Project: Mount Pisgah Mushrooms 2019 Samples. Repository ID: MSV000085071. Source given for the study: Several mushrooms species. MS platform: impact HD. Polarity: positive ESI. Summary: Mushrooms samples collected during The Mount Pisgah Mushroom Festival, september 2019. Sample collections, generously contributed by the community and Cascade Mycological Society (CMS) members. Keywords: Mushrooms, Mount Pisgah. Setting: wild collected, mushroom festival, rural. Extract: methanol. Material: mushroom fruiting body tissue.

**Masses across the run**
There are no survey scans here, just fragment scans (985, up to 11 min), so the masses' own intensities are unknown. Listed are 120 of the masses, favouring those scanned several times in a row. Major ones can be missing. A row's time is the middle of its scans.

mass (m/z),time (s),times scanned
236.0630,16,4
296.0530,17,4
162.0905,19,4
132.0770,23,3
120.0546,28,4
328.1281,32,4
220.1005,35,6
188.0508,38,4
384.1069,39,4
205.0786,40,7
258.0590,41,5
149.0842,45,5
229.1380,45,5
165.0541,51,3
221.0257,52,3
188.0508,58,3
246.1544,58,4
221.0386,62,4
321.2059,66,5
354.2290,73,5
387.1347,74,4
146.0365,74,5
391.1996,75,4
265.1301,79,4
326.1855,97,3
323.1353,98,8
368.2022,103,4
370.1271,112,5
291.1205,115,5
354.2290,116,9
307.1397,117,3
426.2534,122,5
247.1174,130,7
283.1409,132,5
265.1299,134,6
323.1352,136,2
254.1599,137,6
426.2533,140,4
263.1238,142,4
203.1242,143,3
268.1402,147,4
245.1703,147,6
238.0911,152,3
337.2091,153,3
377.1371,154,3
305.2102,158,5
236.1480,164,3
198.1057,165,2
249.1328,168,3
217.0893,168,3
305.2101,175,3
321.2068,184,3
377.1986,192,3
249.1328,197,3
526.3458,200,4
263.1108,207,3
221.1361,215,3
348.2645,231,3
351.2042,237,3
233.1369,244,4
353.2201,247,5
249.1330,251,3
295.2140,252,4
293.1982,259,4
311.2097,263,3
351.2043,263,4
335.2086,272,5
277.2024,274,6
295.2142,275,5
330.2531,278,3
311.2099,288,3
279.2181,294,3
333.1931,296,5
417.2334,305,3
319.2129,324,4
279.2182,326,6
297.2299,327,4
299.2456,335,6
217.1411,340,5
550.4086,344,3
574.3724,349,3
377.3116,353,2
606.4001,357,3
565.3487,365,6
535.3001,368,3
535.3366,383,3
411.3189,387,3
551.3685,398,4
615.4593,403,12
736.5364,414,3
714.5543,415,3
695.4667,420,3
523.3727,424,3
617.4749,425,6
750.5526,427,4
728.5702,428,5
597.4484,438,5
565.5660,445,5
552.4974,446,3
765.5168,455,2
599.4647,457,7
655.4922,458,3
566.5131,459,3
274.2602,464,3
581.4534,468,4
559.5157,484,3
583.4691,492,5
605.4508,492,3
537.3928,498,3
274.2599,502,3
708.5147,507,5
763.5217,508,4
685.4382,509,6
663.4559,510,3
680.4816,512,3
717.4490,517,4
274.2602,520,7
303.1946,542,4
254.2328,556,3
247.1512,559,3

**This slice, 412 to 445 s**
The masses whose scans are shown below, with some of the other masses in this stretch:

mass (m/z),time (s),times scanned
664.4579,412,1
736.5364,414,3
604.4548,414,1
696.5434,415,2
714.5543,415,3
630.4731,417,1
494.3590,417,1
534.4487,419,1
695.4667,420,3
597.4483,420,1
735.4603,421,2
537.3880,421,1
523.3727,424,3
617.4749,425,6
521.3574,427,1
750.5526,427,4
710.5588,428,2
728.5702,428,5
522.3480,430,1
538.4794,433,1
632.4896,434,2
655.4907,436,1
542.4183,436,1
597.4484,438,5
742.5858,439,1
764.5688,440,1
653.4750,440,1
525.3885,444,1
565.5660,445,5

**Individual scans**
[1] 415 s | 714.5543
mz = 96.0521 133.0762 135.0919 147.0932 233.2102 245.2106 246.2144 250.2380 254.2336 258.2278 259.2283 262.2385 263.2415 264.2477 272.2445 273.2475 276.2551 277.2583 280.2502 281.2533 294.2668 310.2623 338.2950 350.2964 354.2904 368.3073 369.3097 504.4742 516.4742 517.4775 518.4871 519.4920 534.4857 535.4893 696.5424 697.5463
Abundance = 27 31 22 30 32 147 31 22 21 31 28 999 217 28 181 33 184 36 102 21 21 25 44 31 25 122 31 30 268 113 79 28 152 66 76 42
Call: Likely formula C40H75NO9 ([M+H]+, ion C40H76NO9+).
Peak assignments:
m/z 245.2106 C14H29O3+
m/z 262.2385 C14H32NO3+
m/z 368.3073 C26H40O+•
m/z 534.4857 C34H64NO3+
m/z 696.5424 C40H74NO8+

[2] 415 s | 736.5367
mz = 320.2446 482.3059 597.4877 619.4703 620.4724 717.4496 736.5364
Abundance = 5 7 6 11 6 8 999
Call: Elutes with scan 1, and together they fit one molecule, C40H75NO9, as [M+H]+ there and [M+Na]+ here. Likely the lipid HexCer 34:2;O3 (C40H75NO9, [M+Na]+). This ion alone may not settle the call.
Peak assignments:
m/z 320.2446 C16H34NO5+
m/z 736.5364 C40H75NNaO9+ (precursor)

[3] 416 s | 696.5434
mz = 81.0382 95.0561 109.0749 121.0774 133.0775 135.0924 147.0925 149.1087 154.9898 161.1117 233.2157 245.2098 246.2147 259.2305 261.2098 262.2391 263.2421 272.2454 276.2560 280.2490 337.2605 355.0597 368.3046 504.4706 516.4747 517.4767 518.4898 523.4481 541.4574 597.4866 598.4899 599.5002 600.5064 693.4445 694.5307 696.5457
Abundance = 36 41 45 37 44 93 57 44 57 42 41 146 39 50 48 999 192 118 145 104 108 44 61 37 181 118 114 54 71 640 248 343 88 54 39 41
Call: Elutes with scan 1, and the two masses fit one molecule, C40H75NO9, as [M+H]+ there and [M+H-H2O]+ here. The ion is then C40H74NO8+.
Peak assignments:
m/z 245.2098 C14H29O3+
m/z 262.2391 C14H32NO3+
m/z 337.2605 C20H35NO3+•
m/z 517.4767 C38H61+
m/z 597.4866 C39H65O4+
m/z 599.5002 C39H67O4+
m/z 696.5457 C40H74NO8+ (precursor)

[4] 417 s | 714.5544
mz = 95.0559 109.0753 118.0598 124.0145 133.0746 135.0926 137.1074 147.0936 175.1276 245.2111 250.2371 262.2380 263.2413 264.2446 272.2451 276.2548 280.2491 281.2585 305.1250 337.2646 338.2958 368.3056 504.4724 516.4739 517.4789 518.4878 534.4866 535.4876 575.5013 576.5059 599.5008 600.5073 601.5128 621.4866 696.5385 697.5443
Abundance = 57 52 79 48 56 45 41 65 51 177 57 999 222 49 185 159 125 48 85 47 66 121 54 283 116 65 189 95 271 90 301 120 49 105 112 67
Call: Elutes with scan 2, and the two masses fit one molecule, C40H75NO9, as [M+Na]+ there and [M+H]+ here. Tentatively the lipid HexCer 34:2;O3 (C40H75NO9, [M+H]+).
Peak assignments:
m/z 245.2111 C14H29O3+
m/z 262.2380 C14H32NO3+
m/z 276.2548 C15H34NO3+
m/z 368.3056 C26H40O+•
m/z 534.4866 C34H64NO3+
m/z 535.4876 C38H63O+
m/z 575.5013 C37H67O4+
m/z 599.5008 C39H67O4+
m/z 696.5385 C40H74NO8+

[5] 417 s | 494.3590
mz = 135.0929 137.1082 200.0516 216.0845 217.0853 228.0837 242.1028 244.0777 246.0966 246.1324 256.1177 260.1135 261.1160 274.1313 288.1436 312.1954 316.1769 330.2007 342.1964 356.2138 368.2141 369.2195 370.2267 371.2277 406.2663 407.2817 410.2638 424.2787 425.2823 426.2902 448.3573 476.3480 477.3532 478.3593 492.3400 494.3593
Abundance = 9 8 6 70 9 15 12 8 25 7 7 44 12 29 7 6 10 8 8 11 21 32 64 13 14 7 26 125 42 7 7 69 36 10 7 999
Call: Losses from the precursor: H2O to 476.3480. Small ions: 137.1082 C8H13N2+. Formula: undetermined. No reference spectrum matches.

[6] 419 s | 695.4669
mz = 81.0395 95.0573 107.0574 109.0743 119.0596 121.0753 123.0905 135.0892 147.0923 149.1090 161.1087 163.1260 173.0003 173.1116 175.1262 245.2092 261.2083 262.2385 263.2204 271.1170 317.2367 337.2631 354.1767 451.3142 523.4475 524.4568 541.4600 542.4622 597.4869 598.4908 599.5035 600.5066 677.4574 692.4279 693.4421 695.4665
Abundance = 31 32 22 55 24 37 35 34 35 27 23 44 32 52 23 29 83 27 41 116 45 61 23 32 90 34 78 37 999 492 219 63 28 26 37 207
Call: Best ion formula, uncertain: C39H68O8P+.
Peak assignments:
m/z 263.2204 C14H31O4+
m/z 541.4600 C36H61O3+
m/z 597.4869 C39H65O4+
m/z 599.5035 C39H67O4+
m/z 695.4665 C39H68O8P+ (precursor)

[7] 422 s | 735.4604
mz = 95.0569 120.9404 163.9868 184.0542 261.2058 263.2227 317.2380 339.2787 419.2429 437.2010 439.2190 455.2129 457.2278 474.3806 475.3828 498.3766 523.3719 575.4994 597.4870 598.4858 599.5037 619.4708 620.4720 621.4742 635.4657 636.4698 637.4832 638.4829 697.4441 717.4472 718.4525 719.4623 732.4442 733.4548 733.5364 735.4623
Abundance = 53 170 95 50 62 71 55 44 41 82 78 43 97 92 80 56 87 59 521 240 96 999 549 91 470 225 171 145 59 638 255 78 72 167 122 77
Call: Best ion formula, uncertain: C39H69NaO9P+. This scan alone may not settle the call.

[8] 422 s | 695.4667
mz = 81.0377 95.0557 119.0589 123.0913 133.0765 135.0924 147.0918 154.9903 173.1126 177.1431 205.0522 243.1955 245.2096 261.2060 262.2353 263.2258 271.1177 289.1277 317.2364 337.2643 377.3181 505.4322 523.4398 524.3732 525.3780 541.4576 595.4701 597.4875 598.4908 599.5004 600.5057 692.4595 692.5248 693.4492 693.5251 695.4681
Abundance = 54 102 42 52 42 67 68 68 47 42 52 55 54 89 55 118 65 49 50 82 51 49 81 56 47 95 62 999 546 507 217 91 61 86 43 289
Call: Best ion formula, uncertain: C39H68O8P+.
Peak assignments:
m/z 243.1955 C14H27O3+
m/z 261.2060 C14H29O4+
m/z 377.3181 C21H46O3P+
m/z 595.4701 C39H63O4+
m/z 597.4875 C39H65O4+
m/z 599.5004 C39H67O4+
m/z 695.4681 C39H68O8P+ (precursor)

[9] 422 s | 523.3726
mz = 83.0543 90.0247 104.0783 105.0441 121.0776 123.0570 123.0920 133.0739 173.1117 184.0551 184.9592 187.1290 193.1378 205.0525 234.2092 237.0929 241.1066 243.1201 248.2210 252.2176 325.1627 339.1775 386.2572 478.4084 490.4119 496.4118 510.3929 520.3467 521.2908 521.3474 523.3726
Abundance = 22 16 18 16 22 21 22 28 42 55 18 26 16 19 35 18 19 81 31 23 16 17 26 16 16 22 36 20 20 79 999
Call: Small ions: 123.0920 C7H11N2+, 105.0441 C6H5N2+. Formula: undetermined. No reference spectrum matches.

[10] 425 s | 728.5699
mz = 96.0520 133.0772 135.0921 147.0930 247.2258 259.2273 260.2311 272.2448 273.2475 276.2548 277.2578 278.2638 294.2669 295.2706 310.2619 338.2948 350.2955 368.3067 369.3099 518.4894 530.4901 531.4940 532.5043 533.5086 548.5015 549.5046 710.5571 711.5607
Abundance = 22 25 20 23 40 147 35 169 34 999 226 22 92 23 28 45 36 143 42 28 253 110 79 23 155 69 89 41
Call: Likely the lipid HexCer 35:2;O3 (C41H77NO9, [M+H]+). This scan alone may not settle the call.
Peak assignments:
m/z 247.2258 C14H31O3+
m/z 259.2273 C15H31O3+
m/z 276.2548 C15H34NO3+
m/z 368.3067 C26H40O+•
m/z 548.5015 C35H66NO3+
m/z 710.5571 C41H76NO8+

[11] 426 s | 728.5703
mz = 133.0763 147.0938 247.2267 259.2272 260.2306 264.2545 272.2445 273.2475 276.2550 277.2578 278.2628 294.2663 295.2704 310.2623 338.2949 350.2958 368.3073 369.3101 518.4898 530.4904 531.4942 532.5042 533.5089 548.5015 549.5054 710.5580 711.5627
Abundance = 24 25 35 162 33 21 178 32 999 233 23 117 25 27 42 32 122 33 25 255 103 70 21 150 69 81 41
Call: Best ion formula, uncertain: C41H78NO9+. This scan alone may not settle the call.

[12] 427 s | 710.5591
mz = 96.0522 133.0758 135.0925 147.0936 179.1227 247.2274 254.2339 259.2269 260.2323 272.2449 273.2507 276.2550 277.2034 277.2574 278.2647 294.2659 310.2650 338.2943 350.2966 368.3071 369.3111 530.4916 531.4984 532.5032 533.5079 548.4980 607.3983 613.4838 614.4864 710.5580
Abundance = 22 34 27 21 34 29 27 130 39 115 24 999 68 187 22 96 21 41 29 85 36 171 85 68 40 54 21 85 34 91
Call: Elutes with scan 10, and together they fit one molecule, C41H77NO9, as [M+H]+ there and [M+H-H2O]+ here. So this ion is probably C41H76NO8+.

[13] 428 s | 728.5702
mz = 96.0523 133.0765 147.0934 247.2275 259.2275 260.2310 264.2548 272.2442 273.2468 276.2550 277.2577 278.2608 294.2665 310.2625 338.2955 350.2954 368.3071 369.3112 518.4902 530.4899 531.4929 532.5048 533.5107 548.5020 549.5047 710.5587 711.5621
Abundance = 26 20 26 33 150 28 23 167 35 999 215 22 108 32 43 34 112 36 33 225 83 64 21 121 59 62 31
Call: Best ion formula, uncertain: C41H78NO9+. This scan alone may not settle the call.

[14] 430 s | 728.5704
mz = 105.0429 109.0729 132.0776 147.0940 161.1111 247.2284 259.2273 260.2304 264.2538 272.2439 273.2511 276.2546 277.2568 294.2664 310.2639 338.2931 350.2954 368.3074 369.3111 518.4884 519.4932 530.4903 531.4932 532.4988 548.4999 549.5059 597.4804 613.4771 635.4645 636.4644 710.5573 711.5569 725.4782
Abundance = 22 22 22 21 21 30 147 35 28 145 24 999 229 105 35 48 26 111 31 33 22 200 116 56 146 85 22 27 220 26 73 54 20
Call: Best ion formula, uncertain: C41H78NO9+. This scan alone may not settle the call.
Peak assignments:
m/z 259.2273 C15H31O3+
m/z 276.2546 C15H34NO3+
m/z 368.3074 C26H40O+•
m/z 531.4932 C39H63+
m/z 549.5059 C39H65O+
m/z 710.5573 C41H76NO8+

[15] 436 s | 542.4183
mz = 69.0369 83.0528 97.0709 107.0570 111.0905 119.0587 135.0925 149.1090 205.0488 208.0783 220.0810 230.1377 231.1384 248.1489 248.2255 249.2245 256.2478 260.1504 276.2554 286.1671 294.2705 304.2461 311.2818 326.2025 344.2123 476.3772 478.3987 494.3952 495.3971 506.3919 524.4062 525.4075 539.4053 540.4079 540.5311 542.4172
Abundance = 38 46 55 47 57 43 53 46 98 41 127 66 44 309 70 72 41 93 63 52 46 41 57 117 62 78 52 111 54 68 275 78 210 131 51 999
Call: Losses from the precursor: H2O to 524.4062. Formula: undetermined. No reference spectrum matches.

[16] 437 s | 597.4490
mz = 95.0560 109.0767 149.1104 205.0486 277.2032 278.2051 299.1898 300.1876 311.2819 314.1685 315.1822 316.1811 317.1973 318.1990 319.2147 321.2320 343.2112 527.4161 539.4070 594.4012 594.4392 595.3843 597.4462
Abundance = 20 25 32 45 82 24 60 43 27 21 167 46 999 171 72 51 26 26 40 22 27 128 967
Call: Candidate ion formulas, none certain: C33H61N2O7+, score 0.24. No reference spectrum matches.

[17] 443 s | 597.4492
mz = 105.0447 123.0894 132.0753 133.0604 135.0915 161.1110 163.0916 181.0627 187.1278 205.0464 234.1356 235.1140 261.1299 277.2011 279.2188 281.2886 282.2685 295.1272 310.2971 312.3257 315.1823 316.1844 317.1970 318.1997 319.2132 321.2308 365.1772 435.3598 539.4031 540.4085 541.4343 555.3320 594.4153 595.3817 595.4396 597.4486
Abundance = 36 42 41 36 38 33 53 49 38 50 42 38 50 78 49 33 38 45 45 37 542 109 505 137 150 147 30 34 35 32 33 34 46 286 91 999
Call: Small ions: 135.0915 C8H11N2+, 105.0447 C6H5N2+. Formula: undetermined. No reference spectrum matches.

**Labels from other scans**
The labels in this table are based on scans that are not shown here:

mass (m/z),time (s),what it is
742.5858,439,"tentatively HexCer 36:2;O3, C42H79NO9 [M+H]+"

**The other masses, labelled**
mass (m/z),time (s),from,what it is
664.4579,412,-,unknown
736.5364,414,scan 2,"likely HexCer 34:2;O3, C40H75NO9 [M+Na]+"
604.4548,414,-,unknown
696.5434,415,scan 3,tentatively C40H74NO8+
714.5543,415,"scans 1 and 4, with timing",probably [M+H]+ of the molecule that gives 736.5364 (likely HexCer 34:2;O3)
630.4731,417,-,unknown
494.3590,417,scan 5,unknown
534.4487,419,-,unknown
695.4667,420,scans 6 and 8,tentatively C39H68O8P+
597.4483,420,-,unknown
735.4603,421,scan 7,tentatively C39H69NaO9P+
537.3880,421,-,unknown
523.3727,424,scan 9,unknown
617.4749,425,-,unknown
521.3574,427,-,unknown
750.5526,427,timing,probably [M+Na]+ of the molecule that gives 728.5702 (likely HexCer 35:2;O3)
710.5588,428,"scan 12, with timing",probably [M+H-H2O]+ of the molecule that gives 728.5702 (likely HexCer 35:2;O3)
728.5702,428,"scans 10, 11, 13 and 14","likely HexCer 35:2;O3, C41H77NO9 [M+H]+"
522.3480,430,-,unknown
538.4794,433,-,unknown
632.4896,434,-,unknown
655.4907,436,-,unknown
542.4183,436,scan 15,unknown
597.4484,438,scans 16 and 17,unknown
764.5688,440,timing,probably [M+Na]+ of the molecule that gives 742.5858 (tentatively HexCer 36:2;O3)
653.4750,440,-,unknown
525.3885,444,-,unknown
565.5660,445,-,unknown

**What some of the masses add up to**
- At 414 s, 2 masses probably come from one molecule, likely HexCer 34:2;O3 (C40H75NO9): 736.5364 [M+Na]+ and 714.5543 [M+H]+.
- At 428 s, 3 masses probably come from one molecule, likely HexCer 35:2;O3 (C41H77NO9): 728.5702 [M+H]+, 750.5526 [M+Na]+ and 710.5588 [M+H-H2O]+.
- At 439 s, 2 masses probably come from one molecule, tentatively HexCer 36:2;O3 (C42H79NO9): 742.5858 [M+H]+ and 764.5688 [M+Na]+.